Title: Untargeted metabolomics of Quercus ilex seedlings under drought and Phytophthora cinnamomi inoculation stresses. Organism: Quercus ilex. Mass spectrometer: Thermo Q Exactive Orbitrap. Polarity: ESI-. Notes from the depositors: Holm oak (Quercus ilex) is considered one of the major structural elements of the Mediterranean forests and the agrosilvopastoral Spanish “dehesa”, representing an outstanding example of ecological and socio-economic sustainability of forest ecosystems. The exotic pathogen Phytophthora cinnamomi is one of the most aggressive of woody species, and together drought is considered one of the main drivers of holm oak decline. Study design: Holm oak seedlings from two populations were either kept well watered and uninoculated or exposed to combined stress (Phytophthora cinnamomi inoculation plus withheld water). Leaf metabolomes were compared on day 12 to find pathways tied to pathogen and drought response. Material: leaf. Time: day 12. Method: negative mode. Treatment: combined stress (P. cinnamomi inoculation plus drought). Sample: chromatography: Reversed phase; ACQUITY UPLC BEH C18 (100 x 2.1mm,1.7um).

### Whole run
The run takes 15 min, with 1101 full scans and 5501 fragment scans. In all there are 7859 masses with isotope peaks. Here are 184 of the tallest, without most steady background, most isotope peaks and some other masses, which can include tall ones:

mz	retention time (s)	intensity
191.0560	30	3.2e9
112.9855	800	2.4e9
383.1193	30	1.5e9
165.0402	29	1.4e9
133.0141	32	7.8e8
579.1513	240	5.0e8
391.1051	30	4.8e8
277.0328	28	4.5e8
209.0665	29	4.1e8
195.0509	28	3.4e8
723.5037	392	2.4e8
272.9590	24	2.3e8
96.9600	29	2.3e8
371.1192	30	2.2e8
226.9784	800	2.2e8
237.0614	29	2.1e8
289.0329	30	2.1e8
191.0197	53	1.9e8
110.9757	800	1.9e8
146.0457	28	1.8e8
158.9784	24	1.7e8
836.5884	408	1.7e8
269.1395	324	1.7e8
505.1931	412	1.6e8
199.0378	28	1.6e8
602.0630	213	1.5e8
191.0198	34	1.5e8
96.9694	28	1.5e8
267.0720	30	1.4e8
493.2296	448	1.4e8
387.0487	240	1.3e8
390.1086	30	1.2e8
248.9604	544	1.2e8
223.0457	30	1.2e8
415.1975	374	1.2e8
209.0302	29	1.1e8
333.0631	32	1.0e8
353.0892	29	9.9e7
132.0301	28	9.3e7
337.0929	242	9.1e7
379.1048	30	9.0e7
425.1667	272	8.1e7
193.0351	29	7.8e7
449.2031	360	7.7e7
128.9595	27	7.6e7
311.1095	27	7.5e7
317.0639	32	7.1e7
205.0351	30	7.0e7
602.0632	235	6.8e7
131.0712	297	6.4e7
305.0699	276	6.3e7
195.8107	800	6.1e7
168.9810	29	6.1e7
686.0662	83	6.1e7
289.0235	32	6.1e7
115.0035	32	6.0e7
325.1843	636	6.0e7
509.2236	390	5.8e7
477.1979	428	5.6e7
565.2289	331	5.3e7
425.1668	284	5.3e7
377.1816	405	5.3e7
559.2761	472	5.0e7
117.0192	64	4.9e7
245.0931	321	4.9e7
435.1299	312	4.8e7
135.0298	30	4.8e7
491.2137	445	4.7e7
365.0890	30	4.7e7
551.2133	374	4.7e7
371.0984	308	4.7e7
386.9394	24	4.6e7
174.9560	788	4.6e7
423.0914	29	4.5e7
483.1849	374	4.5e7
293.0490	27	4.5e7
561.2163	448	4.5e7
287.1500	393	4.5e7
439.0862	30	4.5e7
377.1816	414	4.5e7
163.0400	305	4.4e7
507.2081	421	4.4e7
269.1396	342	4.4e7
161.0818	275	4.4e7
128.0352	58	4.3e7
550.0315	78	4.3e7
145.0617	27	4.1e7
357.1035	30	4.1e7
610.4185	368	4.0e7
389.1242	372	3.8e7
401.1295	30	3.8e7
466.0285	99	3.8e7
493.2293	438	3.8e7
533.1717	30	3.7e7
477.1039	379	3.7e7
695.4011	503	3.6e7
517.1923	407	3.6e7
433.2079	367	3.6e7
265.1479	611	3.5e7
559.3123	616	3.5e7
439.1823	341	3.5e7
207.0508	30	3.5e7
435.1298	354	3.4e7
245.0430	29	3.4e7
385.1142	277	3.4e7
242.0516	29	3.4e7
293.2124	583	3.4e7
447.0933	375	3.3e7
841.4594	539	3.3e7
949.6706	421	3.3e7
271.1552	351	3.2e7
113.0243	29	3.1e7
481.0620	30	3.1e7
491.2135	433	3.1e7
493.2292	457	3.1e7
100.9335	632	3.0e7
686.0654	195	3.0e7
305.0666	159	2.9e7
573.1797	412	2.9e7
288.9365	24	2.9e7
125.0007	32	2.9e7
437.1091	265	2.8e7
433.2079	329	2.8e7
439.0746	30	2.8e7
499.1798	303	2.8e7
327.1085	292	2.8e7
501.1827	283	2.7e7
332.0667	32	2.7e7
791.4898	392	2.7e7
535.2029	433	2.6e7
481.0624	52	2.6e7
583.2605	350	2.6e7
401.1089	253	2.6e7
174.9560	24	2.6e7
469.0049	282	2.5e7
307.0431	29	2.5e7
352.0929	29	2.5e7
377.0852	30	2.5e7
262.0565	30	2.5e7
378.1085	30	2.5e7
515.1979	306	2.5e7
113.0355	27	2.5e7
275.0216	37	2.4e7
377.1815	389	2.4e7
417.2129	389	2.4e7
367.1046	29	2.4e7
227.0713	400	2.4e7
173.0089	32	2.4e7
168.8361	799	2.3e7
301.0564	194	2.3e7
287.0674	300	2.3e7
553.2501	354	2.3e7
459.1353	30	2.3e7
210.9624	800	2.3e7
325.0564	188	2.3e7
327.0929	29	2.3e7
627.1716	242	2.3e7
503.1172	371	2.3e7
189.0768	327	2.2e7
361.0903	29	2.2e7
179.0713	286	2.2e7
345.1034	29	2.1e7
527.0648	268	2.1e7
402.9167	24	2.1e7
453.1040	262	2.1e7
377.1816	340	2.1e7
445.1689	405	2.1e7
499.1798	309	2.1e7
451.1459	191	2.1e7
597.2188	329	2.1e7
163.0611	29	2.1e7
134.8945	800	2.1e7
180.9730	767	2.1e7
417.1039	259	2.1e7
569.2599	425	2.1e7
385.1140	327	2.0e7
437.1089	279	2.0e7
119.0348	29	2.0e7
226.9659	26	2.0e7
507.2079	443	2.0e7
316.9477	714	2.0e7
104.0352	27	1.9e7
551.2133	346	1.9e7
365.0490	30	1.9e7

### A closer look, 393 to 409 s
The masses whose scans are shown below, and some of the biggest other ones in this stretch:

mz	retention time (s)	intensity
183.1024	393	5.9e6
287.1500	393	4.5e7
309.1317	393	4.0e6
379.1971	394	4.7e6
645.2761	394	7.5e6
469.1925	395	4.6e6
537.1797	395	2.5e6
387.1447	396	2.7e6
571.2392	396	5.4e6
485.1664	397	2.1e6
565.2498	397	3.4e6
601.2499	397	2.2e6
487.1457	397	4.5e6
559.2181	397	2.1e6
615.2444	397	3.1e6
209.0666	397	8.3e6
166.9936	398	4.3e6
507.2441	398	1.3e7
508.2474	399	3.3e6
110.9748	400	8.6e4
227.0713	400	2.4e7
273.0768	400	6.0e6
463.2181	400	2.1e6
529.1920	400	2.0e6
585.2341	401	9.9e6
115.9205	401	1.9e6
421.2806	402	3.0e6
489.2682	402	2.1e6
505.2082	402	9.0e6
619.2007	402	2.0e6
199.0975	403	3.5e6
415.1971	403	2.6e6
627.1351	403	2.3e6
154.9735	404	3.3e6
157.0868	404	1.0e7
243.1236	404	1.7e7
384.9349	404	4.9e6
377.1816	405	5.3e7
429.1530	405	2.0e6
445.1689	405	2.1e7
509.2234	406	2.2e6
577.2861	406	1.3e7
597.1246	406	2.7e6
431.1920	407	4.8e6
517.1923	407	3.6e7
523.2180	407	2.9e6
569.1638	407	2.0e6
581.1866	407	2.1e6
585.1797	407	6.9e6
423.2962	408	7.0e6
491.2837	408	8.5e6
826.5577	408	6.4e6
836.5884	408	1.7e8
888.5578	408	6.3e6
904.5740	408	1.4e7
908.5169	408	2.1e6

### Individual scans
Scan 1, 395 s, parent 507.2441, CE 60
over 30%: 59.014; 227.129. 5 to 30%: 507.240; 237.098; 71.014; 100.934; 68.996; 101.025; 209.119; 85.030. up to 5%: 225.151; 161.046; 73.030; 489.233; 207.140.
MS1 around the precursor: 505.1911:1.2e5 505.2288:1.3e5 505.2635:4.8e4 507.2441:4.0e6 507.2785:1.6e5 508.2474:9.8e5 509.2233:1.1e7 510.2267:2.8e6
Assigned product ions: 237.098 C9H17O7-, 227.129 C12H19O4-, 71.014 C3H3O2-, 59.014 C2H3O2-. Composition C23H39O12-; not identified further.

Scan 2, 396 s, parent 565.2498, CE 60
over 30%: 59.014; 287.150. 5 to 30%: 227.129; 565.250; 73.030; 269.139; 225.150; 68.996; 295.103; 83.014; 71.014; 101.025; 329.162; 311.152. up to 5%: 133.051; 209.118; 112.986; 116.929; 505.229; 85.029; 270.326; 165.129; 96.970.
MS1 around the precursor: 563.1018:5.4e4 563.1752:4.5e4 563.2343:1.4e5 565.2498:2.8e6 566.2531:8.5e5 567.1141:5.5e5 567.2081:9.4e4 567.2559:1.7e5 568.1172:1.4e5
Assigned ions: 287.150 C14H23O6-, 269.139 C14H21O5-, 227.129 C12H19O4-, 225.150 C13H21O3-, 73.030 C3H5O2-, 59.014 C2H3O2-. C25H41O14-; most likely C25H42O14 as [M-H]-. No structure assigned.

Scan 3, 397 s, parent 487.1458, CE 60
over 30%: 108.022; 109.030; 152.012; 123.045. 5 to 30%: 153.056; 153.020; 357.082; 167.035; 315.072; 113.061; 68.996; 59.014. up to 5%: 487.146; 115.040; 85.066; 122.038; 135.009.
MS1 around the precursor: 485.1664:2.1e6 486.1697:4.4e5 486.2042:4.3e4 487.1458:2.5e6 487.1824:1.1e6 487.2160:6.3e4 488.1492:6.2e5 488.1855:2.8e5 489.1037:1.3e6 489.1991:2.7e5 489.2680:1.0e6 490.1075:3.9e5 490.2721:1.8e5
C21H27O13-; most likely C21H28O13 as [M-H]-. No structure assigned.

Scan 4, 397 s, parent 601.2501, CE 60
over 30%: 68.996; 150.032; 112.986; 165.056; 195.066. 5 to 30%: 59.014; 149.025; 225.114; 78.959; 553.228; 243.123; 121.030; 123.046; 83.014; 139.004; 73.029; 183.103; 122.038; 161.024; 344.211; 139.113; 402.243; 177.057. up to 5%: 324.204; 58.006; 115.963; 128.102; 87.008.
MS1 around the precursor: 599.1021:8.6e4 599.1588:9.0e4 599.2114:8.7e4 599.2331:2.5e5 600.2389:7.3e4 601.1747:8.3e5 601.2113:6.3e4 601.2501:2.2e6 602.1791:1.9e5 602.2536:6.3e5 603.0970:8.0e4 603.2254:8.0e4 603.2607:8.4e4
Best ion formula, uncertain: C28H41O14-. Another ion of the same compound would help confirm this.

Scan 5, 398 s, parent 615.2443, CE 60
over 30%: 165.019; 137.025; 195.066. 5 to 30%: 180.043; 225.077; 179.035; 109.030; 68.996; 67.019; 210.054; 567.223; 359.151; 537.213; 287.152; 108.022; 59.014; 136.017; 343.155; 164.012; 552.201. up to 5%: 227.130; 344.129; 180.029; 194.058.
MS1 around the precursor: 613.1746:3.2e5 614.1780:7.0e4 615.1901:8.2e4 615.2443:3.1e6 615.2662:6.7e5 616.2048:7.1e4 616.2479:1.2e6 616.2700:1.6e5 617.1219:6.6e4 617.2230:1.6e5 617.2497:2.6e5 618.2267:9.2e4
Fragment formulas: 195.066 C10H11O4-, 165.019 C8H5O4-, 137.025 C7H5O3-. C32H39O12-; most likely C32H40O12 as [M-H]-. No structure assigned.
Ranked candidates for C32H40O12 [M-H]-: COc1cc(C(O)C(CO)Oc2c(OC)cc(C3Oc4c(OC)cc(CCCO)cc4C3CO)cc2OC)cc(OC)c1O (in silico) (0.14); something else (0.86)

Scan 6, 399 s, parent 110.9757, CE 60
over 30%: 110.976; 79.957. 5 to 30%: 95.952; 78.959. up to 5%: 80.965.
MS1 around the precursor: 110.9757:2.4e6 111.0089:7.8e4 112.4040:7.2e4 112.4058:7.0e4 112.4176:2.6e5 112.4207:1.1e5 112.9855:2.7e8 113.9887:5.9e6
[M-H]- of CH4O4S, probably Methyl bisulfate, COS(=O)(=O)O. Likely class: Organic sulfuric acids and derivatives.
Ranked candidates for CH4O4S [M-H]-: Methyl bisulfate, COS(=O)(=O)O (0.81); something else (0.19)

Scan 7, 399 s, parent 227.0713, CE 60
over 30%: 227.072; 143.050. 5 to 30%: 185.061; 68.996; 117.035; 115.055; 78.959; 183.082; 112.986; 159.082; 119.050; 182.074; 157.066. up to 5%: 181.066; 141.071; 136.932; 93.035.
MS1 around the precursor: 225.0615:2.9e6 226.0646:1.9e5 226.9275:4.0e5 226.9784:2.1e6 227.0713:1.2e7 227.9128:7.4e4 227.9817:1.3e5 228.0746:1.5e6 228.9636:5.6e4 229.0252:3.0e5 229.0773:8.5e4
Peaks explained: 185.061 C12H9O2-, 143.050 C10H7O-, 117.035 C8H5O-. Composition C14H11O3-; not identified further.

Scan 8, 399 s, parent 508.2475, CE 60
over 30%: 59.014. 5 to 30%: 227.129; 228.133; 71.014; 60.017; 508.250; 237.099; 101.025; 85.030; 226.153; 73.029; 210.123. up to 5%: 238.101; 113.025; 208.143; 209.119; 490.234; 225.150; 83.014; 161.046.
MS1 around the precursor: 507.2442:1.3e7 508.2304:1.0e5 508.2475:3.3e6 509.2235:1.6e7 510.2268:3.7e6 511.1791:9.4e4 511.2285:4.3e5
C23H39O12-; most likely C23H40O12 as [M-H]-. No structure assigned. The selected precursor is its M+1 isotope peak.

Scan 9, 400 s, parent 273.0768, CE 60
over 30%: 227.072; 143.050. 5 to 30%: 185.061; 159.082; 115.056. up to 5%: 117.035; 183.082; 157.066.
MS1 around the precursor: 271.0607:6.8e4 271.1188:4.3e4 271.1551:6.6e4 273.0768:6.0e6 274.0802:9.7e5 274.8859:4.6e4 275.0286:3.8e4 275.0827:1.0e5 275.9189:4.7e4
Peaks explained: 227.072 C14H11O3-, 185.061 C12H9O2-, 159.082 C11H11O-, 143.050 C10H7O-, 117.035 C8H5O-, 115.056 C9H7-. Composition C15H13O5-; not identified further. Likely class: Stilbenes.

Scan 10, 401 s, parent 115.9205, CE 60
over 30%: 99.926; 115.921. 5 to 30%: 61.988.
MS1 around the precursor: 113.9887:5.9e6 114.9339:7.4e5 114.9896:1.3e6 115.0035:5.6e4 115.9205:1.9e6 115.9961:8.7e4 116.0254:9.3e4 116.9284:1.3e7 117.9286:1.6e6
Reads as inorganic or metal-containing ion.

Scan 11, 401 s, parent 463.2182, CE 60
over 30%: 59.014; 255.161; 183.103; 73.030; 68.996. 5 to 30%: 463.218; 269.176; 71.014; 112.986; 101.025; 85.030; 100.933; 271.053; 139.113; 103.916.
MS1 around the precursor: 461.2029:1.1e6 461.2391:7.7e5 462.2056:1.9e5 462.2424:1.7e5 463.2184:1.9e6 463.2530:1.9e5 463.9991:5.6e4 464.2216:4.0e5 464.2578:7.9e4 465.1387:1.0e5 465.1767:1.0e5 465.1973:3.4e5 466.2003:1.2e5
Assigned product ions: 269.176 C15H25O4-, 255.161 C14H23O4-, 183.103 C10H15O3-, 73.030 C3H5O2-, 71.014 C3H3O2-, 59.014 C2H3O2-. Best ion formula, uncertain: C21H35O11-.

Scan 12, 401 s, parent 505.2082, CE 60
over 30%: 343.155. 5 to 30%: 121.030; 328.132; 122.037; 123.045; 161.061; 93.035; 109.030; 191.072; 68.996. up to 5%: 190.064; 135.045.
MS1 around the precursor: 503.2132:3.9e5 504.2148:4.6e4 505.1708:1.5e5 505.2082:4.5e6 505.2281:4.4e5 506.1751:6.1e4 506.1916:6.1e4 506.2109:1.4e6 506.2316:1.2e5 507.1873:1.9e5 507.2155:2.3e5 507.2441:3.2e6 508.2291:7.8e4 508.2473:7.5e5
Peaks explained: 343.155 C20H23O5-, 121.030 C7H5O2-. C26H33O10-; most likely C26H34O10 as [M-H]-. No structure assigned. Likely class: Lignan glycosides.
Ranked candidates for C26H34O10 [M-H]-: COc1cc(CC2COCC2Cc2ccc(OC3OC(CO)C(O)C(O)C3O)c(OC)c2)ccc1O (in silico) (0.13); something else (0.87)

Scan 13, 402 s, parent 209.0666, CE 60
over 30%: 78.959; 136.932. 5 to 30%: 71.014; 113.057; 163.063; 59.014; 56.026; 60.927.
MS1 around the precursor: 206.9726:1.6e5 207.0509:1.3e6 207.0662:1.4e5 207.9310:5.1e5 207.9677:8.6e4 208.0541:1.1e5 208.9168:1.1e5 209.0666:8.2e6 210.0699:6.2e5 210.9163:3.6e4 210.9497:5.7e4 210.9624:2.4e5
Peaks explained: 71.014 C3H3O2-, 59.014 C2H3O2-. Best ion formula, uncertain: C7H13O7-. Much of the strong signal is not assigned to this ion.

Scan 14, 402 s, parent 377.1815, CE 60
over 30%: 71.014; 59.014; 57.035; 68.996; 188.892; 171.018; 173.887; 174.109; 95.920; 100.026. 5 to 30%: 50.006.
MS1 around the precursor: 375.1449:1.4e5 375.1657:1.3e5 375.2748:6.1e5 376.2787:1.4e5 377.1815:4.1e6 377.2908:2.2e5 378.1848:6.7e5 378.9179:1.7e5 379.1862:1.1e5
Assigned ions: 71.014 C3H3O2-, 59.014 C2H3O2-, 57.035 C3H5O-. Best ion formula, uncertain: C17H29O9-.

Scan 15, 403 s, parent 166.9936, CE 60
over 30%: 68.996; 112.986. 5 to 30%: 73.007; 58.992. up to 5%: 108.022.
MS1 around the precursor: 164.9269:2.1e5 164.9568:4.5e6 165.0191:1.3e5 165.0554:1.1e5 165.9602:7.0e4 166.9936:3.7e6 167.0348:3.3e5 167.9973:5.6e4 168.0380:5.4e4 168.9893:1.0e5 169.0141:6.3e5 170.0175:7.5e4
[M-H]- of C3H2F6O, probably Hexafluoro-2-propanol, OC(C(F)(F)F)C(F)(F)F.
Ranked candidates for C3H2F6O [M-H]-: Hexafluoro-2-propanol, OC(C(F)(F)F)C(F)(F)F (0.72); something else (0.28)

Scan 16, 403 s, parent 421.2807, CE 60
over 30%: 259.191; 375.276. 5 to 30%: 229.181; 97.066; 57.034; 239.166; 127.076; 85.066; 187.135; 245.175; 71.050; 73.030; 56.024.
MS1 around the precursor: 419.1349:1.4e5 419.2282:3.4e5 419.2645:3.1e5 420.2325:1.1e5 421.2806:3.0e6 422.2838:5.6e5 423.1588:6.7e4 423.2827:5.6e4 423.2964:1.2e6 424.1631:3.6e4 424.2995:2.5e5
Peaks explained: 375.276 C20H39O6-, 259.191 C14H27O4-, 229.181 C13H25O3-, 97.066 C6H9O-. Composition C21H41O8-; not identified further. Likely class: Prenol lipids.

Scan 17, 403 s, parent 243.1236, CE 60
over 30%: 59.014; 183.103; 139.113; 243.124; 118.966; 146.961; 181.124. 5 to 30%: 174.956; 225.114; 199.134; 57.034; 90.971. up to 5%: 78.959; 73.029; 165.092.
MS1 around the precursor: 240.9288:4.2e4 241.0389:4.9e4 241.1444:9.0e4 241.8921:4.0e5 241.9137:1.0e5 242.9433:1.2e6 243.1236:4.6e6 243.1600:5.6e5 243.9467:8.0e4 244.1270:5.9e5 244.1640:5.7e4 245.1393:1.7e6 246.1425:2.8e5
Assigned product ions: 183.103 C10H15O3-, 59.014 C2H3O2-. Composition C12H19O5-; not identified further.

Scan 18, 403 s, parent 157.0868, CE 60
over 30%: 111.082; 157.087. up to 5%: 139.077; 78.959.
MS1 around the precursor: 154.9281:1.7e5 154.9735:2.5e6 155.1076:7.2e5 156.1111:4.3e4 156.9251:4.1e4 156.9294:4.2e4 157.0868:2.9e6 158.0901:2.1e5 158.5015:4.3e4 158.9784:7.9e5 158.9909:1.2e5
Fragment formulas: 139.077 C8H11O2-, 111.082 C7H11O-. Composition C8H13O3-; not identified further.

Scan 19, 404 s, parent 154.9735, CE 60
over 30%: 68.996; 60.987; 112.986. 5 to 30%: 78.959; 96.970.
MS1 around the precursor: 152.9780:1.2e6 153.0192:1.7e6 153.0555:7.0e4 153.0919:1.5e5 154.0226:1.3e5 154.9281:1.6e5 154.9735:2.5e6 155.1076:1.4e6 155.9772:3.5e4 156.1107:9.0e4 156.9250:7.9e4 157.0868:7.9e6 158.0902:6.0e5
Reads as inorganic or metal-containing ion.

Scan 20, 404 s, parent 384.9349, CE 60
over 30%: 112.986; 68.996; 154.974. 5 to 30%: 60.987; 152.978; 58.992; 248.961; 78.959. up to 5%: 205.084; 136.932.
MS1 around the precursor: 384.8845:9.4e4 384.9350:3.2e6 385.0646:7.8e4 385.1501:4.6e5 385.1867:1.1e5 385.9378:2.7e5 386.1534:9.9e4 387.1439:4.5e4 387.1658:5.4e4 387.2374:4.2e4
Reads as inorganic or metal-containing ion.

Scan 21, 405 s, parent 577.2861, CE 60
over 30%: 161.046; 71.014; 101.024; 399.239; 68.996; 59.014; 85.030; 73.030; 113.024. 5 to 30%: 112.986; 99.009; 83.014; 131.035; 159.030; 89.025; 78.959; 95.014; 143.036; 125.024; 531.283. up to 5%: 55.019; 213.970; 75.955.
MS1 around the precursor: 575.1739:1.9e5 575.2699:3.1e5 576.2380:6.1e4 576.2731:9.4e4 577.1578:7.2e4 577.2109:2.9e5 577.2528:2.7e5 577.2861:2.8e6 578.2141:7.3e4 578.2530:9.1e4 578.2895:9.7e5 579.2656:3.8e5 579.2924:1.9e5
Composition C27H45O13-; not identified further.

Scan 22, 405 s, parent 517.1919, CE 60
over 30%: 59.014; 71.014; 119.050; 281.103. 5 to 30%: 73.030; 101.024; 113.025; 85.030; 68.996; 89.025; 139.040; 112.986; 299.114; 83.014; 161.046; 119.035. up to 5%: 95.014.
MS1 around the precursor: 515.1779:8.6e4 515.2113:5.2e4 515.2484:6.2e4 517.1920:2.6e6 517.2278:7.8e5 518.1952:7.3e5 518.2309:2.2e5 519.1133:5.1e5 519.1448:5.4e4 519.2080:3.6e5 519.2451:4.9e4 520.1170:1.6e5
Fragment formulas: 281.103 C14H17O6-, 119.050 C8H7O-, 71.014 C3H3O2-, 59.014 C2H3O2-. Composition C23H33O13-; not identified further.

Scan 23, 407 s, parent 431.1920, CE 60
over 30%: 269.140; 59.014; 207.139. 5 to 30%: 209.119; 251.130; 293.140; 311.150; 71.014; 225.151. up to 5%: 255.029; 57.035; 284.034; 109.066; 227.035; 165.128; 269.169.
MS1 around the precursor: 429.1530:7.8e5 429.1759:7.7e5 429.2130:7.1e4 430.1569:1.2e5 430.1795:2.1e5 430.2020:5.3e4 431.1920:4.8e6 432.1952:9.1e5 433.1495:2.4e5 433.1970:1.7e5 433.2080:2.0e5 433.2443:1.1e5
Fragment formulas: 269.140 C14H21O5-, 59.014 C2H3O2-. Composition C20H31O10-; not identified further.

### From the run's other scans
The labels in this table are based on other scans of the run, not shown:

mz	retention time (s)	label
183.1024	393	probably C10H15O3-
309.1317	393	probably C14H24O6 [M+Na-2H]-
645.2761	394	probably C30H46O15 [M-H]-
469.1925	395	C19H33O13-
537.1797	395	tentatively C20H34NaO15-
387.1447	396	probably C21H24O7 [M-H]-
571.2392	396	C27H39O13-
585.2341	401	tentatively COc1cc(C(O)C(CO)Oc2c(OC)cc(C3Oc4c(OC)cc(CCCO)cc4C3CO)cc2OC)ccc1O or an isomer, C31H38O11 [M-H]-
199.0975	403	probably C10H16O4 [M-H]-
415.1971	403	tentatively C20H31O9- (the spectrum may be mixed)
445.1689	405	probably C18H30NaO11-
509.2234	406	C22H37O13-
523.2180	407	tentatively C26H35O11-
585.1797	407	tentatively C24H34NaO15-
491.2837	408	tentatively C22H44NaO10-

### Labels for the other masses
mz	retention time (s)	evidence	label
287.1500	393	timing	probably [M-H]- of the molecule that gives 309.1317 (C14H24O6)
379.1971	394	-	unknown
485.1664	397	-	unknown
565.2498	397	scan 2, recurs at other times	probably C25H42O14 [M-H]- (perhaps background, or a peak's tail)
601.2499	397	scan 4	tentatively C28H41O14-
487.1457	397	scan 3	probably C21H28O13 [M-H]-
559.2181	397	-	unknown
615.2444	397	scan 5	probably C32H40O12 [M-H]-
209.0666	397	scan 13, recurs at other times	tentatively C7H13O7- (the spectrum may be mixed) (perhaps background, or a peak's tail)
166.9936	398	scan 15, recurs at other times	likely Hexafluoro-2-propanol, C3H2F6O [M-H]- (perhaps background, or a peak's tail)
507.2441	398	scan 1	C23H39O12-
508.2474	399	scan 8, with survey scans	probably an isotope peak of 507.2441
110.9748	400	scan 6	likely Methyl bisulfate, CH4O4S [M-H]-
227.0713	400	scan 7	C14H11O3-
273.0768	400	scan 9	C15H13O5-
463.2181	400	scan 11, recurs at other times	tentatively C21H35O11- (perhaps background, or a peak's tail)
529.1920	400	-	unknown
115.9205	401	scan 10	probably an inorganic or metal-containing ion
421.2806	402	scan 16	C21H41O8-
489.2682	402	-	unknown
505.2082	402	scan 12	probably C26H34O10 [M-H]-
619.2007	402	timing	probably [M+CF3COO]- of the molecule that gives 505.2082 (C26H34O10)
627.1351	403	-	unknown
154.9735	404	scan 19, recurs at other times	probably an inorganic or metal-containing ion (perhaps background, or a peak's tail)
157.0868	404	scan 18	C8H13O3-
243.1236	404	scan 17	C12H19O5-
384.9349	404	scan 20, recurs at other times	probably an inorganic or metal-containing ion (perhaps background, or a peak's tail)
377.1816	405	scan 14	tentatively C17H29O9-
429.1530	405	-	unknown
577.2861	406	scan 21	C27H45O13-
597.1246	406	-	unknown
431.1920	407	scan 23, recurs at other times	C20H31O10- (perhaps background, or a peak's tail)
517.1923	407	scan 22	C23H33O13-
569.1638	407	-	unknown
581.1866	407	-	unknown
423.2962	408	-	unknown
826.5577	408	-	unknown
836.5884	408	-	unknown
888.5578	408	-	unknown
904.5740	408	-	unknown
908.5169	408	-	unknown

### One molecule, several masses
- At 393 s, 2 masses probably come from one molecule, C14H24O6: 309.1317 [M+Na-2H]- and 287.1500 [M-H]-.
- At 402 s, 2 masses probably come from one molecule, C26H34O10: 505.2082 [M-H]- and 619.2007 [M+CF3COO]-.